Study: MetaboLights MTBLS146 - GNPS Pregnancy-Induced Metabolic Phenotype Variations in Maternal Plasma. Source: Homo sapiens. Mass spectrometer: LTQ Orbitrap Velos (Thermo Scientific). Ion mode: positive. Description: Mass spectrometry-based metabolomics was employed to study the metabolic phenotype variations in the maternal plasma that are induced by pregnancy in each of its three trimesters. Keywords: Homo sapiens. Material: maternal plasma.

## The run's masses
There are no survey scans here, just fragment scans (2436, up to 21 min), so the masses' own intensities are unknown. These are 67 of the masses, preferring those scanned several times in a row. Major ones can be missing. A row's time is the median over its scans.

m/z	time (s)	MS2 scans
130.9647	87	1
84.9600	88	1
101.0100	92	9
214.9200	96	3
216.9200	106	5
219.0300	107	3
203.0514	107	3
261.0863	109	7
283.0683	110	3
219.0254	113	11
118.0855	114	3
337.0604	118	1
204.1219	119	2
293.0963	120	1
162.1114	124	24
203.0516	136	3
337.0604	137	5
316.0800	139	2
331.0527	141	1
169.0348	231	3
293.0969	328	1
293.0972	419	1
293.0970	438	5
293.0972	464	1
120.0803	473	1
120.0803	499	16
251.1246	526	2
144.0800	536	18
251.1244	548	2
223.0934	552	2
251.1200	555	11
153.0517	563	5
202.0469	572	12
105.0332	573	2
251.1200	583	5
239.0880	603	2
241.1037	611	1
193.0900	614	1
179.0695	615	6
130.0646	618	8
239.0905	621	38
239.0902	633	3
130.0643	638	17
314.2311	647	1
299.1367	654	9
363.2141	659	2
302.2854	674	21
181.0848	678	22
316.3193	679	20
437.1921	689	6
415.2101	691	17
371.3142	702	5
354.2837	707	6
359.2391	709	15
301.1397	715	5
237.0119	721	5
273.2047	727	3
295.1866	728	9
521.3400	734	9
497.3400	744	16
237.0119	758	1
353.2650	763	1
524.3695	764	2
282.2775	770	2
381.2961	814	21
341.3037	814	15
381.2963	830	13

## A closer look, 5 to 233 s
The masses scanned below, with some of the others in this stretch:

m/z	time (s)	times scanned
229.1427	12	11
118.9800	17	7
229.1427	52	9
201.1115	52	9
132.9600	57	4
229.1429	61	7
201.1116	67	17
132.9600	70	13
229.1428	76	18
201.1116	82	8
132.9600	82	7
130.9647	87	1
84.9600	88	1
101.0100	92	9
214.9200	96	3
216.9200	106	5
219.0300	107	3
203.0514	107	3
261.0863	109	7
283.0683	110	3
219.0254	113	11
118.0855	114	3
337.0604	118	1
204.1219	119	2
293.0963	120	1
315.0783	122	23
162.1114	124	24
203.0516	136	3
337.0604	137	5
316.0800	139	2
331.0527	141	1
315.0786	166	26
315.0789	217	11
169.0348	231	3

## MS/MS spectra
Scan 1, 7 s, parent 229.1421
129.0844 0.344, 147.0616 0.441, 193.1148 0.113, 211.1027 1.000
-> Best ion formula, uncertain: C12H21O4+. A better scan would help confirm this. Some main peaks are unassigned, so the spectrum may be mixed.

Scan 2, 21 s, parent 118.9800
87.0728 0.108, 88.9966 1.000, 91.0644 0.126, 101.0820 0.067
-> Reads as inorganic or metal-containing ion. A better scan would help confirm this.

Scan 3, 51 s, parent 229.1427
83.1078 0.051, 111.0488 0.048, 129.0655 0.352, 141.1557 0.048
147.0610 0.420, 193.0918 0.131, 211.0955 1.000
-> Composition C12H21O4+; not identified further. A better scan would help confirm this. Some main peaks are unassigned, so the spectrum may be mixed.

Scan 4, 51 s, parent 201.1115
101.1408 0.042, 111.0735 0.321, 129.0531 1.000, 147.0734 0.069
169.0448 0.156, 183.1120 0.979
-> Best ion formula, uncertain: C10H17O4+. A better scan would help confirm this. Some main peaks are unassigned, so the spectrum may be mixed.

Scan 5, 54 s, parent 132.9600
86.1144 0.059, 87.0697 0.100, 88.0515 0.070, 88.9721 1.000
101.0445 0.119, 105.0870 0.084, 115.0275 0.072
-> Reads as inorganic or metal-containing ion. A better scan would help confirm this.

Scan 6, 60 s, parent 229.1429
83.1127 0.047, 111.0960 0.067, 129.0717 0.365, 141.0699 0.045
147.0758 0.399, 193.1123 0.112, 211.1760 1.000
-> Best ion formula, uncertain: C12H21O4+. A better scan would help confirm this. Some main peaks are unassigned, so the spectrum may be mixed.

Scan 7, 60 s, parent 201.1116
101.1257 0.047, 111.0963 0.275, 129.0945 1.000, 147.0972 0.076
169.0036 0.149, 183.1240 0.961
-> Best ion formula, uncertain: C10H17O4+. A better scan would help confirm this. Some main peaks are unassigned, so the spectrum may be mixed.

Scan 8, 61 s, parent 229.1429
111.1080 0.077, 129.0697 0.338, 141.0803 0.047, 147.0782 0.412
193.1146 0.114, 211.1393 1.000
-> Best ion formula, uncertain: C12H21O4+. A better scan would help confirm this. Some main peaks are unassigned, so the spectrum may be mixed.

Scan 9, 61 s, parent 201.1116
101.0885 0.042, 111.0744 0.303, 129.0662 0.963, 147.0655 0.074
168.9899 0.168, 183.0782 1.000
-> Best ion formula, uncertain: C10H17O4+. A better scan would help confirm this. Some main peaks are unassigned, so the spectrum may be mixed.

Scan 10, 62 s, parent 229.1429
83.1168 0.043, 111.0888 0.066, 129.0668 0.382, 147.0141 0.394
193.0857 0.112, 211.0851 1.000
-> Best ion formula, uncertain: C12H21O4+. A better scan would help confirm this. Some main peaks are unassigned, so the spectrum may be mixed.

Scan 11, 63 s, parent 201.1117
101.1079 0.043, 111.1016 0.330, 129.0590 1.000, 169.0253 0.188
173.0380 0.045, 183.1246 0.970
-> Best ion formula, uncertain: C10H17O4+. A better scan would help confirm this. Some main peaks are unassigned, so the spectrum may be mixed.

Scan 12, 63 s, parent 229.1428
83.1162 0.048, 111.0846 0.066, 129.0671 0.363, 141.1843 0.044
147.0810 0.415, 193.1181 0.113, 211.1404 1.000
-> Best ion formula, uncertain: C12H21O4+. A better scan would help confirm this. Some main peaks are unassigned, so the spectrum may be mixed.

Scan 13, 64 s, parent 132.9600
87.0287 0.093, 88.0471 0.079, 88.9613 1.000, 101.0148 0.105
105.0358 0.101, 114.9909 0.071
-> Reads as inorganic or metal-containing ion. A better scan would help confirm this.

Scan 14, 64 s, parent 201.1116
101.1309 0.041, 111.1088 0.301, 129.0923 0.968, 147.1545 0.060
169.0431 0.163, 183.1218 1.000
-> Best ion formula, uncertain: C10H17O4+. A better scan would help confirm this. Some main peaks are unassigned, so the spectrum may be mixed.

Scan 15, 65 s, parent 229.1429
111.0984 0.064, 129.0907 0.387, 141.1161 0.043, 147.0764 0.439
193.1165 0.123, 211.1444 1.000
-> Best ion formula, uncertain: C12H21O4+. A better scan would help confirm this. Some main peaks are unassigned, so the spectrum may be mixed.

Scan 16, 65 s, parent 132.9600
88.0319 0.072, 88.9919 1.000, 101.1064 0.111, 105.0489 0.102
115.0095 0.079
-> Reads as inorganic or metal-containing ion. A better scan would help confirm this.

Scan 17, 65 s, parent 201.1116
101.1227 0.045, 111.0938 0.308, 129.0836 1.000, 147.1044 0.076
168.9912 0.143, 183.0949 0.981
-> Best ion formula, uncertain: C10H17O4+. A better scan would help confirm this. Some main peaks are unassigned, so the spectrum may be mixed.

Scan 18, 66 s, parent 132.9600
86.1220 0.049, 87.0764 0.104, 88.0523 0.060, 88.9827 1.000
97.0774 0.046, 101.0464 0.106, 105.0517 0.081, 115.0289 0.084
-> Reads as inorganic or metal-containing ion. A better scan would help confirm this.

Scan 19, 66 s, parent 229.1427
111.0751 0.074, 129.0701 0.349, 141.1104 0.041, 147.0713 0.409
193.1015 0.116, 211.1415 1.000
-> Best ion formula, uncertain: C12H21O4+. A better scan would help confirm this. Some main peaks are unassigned, so the spectrum may be mixed.

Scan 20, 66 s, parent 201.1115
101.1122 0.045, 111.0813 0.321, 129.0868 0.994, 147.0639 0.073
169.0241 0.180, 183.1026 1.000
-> Best ion formula, uncertain: C10H17O4+. A better scan would help confirm this.
Peak formulas, by exact mass:
- 183.1026 C10H15O3+ (loss of H2O)
- 147.0639 C6H11O4+ (loss of C4H6)
- 111.0813 C7H11O+ (loss of C3H6O3)

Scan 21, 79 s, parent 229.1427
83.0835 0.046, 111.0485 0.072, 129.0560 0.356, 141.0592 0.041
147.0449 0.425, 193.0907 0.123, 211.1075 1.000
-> Best ion formula, uncertain: C12H21O4+. A better scan would help confirm this. Some main peaks are unassigned, so the spectrum may be mixed.

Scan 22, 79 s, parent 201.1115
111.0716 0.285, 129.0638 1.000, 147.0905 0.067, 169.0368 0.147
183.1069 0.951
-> Best ion formula, uncertain: C10H17O4+. A better scan would help confirm this. Some main peaks are unassigned, so the spectrum may be mixed.

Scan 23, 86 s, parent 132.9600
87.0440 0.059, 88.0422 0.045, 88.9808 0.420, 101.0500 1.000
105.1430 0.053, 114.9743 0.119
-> Reads as inorganic or metal-containing ion. A better scan would help confirm this.

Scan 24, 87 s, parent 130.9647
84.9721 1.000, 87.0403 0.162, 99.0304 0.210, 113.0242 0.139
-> Reads as inorganic or metal-containing ion. A better scan would help confirm this.

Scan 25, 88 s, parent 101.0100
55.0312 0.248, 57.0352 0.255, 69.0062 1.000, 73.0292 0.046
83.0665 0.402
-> Reads as inorganic or metal-containing ion. A better scan would help confirm this.

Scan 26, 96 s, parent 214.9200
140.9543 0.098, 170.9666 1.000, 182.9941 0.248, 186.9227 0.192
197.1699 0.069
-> Reads as inorganic or metal-containing ion. A better scan would help confirm this.

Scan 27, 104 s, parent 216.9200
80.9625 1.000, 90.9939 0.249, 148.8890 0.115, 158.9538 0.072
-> Reads as inorganic or metal-containing ion. A better scan would help confirm this.

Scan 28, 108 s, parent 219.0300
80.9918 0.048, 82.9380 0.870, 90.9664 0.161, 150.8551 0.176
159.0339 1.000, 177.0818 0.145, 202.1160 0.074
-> Reads as inorganic or metal-containing ion. A better scan would help confirm this.

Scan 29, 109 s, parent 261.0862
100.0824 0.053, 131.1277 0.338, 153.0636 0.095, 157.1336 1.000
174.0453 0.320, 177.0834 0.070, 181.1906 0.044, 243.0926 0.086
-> [M+Na]+ of C8H18N2O4S, probably 4-(2-Hydroxyethyl)-1-piperazineethanesulfonic acid, O=S(=O)(O)CCN1CCN(CCO)CC1. Class: Diazinanes. A better scan would help confirm this.
Peak formulas, by exact mass:
- 157.1336 C8H17N2O+ (*CCN1CCN(CCO)CC1)
- 153.0636 C5H10N2NaO2+
Ranked candidates for C8H18N2O4S [M+Na]+:
- 4-(2-Hydroxyethyl)-1-piperazineethanesulfonic acid, O=S(=O)(O)CCN1CCN(CCO)CC1 0.89
- none of these 0.11

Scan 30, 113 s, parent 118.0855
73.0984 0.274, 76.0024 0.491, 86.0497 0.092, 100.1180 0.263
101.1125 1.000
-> Best ion formula, uncertain: C5H12NO2+. Some main peaks are unassigned, so the spectrum may be mixed.

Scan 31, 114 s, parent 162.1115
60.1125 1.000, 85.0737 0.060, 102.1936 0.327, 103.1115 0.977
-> Best ion formula, uncertain: C7H16NO3+. A better scan would help confirm this. Some main peaks are unassigned, so the spectrum may be mixed.

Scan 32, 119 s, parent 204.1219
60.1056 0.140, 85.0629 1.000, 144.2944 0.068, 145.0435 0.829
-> Composition C9H18NO4+; not identified further. A better scan would help confirm this. Some main peaks are unassigned, so the spectrum may be mixed.

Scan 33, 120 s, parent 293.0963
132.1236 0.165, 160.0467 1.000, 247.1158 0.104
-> [M+H]+ of C10H16N2O8, probably EDTA, O=C(O)CN(CCN(CC(=O)O)CC(=O)O)CC(=O)O. Class: Carboxylic acids and derivatives. A better scan would help confirm this.
Ranked candidates for C10H16N2O8 [M+H]+:
- EDTA, O=C(O)CN(CCN(CC(=O)O)CC(=O)O)CC(=O)O 0.86
- none of these 0.14

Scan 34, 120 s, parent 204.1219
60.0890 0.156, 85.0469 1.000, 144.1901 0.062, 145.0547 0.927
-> Composition C9H18NO4+; not identified further. A better scan would help confirm this. Some main peaks are unassigned, so the spectrum may be mixed.

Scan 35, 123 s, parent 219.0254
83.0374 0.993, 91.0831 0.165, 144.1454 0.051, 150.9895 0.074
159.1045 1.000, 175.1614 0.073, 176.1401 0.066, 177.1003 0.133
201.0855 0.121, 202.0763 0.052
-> Reads as inorganic or metal-containing ion. A better scan would help confirm this.

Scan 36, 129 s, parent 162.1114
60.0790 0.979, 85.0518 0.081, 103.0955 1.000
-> Best ion formula, uncertain: C7H16NO3+. A better scan would help confirm this. Some main peaks are unassigned, so the spectrum may be mixed.

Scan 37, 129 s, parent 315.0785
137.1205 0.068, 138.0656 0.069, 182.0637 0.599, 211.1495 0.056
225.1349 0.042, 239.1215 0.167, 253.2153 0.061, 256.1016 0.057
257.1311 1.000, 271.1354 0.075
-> Best ion formula, uncertain: C10H16N2NaO8+. A better scan would help confirm this. Some main peaks are unassigned, so the spectrum may be mixed.

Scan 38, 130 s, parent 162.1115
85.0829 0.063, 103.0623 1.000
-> Best ion formula, uncertain: C7H16NO3+.

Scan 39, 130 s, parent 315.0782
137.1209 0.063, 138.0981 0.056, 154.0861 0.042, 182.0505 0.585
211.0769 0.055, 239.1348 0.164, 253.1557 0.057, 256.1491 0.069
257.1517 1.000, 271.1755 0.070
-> Best ion formula, uncertain: C10H16N2NaO8+. A better scan would help confirm this. Some main peaks are unassigned, so the spectrum may be mixed.

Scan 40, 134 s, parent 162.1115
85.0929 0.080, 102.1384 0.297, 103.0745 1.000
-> Best ion formula, uncertain: C7H16NO3+. A better scan would help confirm this.
Peak formulas, by exact mass:
- 103.0745 C5H11O2+ (loss of C2H5NO)

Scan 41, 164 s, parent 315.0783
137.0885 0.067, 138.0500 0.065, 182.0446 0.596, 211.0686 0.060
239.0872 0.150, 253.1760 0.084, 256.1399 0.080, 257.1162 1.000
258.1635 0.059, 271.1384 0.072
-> Best ion formula, uncertain: C10H16N2NaO8+. A better scan would help confirm this. Some main peaks are unassigned, so the spectrum may be mixed.

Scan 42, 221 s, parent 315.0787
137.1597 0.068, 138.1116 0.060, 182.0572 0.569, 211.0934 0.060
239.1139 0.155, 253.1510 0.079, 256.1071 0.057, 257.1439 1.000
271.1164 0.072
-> Best ion formula, uncertain: C10H16N2NaO8+. A better scan would help confirm this. Some main peaks are unassigned, so the spectrum may be mixed.

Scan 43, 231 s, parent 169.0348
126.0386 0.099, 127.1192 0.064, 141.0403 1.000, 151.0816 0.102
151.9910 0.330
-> [M+H]+ of C5H4N4O3, probably Uric acid, O=c1[nH]c(=O)c2[nH]c(O)nc2[nH]1. A better scan would help confirm this.
Peak formulas, by exact mass:
- 141.0403 C4H5N4O2+ (loss of CO)
Ranked candidates for C5H4N4O3 [M+H]+:
- Uric acid, O=c1[nH]c(=O)c2[nH]c(O)nc2[nH]1 0.72
- none of these 0.28

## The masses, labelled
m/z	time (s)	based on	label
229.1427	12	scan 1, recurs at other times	tentatively C12H21O4+ (the spectrum may be mixed) (perhaps background, or a peak's tail)
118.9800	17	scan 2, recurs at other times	probably an inorganic or metal-containing ion (perhaps background, or a peak's tail)
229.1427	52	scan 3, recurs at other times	probably C12H21O4+ (the spectrum may be mixed) (perhaps background, or a peak's tail)
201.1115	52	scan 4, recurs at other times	tentatively C10H17O4+ (the spectrum may be mixed) (perhaps background, or a peak's tail)
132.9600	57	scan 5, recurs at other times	probably an inorganic or metal-containing ion (perhaps background, or a peak's tail)
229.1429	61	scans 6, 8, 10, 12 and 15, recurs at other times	tentatively C12H21O4+ (the spectrum may be mixed) (perhaps background, or a peak's tail)
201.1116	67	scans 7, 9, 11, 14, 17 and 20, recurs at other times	tentatively C10H17O4+ (the spectrum may be mixed) (perhaps background, or a peak's tail)
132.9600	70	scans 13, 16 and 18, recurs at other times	probably an inorganic or metal-containing ion (perhaps background, or a peak's tail)
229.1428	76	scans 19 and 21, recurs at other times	tentatively C12H21O4+ (the spectrum may be mixed) (perhaps background, or a peak's tail)
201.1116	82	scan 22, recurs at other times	tentatively C10H17O4+ (the spectrum may be mixed) (perhaps background, or a peak's tail)
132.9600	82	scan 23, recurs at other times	probably an inorganic or metal-containing ion (perhaps background, or a peak's tail)
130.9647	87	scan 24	probably an inorganic or metal-containing ion
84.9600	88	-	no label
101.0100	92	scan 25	probably an inorganic or metal-containing ion
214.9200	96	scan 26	probably an inorganic or metal-containing ion
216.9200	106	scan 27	probably an inorganic or metal-containing ion
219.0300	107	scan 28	probably an inorganic or metal-containing ion
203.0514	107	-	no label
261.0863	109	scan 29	likely 4-(2-Hydroxyethyl)-1-piperazineethanesulfonic acid, C8H18N2O4S [M+Na]+, usually a lab contaminant
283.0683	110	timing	probably [M+2Na-H]+ of the molecule that gives 261.0863 (C8H18N2O4S), usually a lab contaminant
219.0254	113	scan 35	probably an inorganic or metal-containing ion
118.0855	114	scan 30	tentatively C5H12NO2+ (the spectrum may be mixed)
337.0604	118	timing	probably [M+2Na-H]+ of the molecule that gives 293.0963 (likely EDTA), usually a lab contaminant
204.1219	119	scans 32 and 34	probably C9H18NO4+ (the spectrum may be mixed)
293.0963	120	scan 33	likely EDTA, C10H16N2O8 [M+H]+, usually a lab contaminant
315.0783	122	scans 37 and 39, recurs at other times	tentatively C10H16N2NaO8+ (the spectrum may be mixed) (perhaps background, or a peak's tail)
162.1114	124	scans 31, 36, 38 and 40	tentatively C7H16NO3+ (the spectrum may be mixed)
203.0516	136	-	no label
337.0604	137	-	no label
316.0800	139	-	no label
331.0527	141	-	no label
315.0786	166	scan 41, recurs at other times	tentatively C10H16N2NaO8+ (the spectrum may be mixed) (perhaps background, or a peak's tail)
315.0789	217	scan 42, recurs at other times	tentatively C10H16N2NaO8+ (the spectrum may be mixed) (perhaps background, or a peak's tail)
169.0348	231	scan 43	likely Uric acid, C5H4N4O3 [M+H]+

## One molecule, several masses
- At 109 s, 2 masses probably come from one molecule, likely 4-(2-Hydroxyethyl)-1-piperazineethanesulfonic acid (C8H18N2O4S), usually a lab contaminant: 261.0863 [M+Na]+ and 283.0683 [M+2Na-H]+.
- At 120 s, 2 masses probably come from one molecule, likely EDTA (C10H16N2O8), usually a lab contaminant: 293.0963 [M+H]+ and 337.0604 [M+2Na-H]+.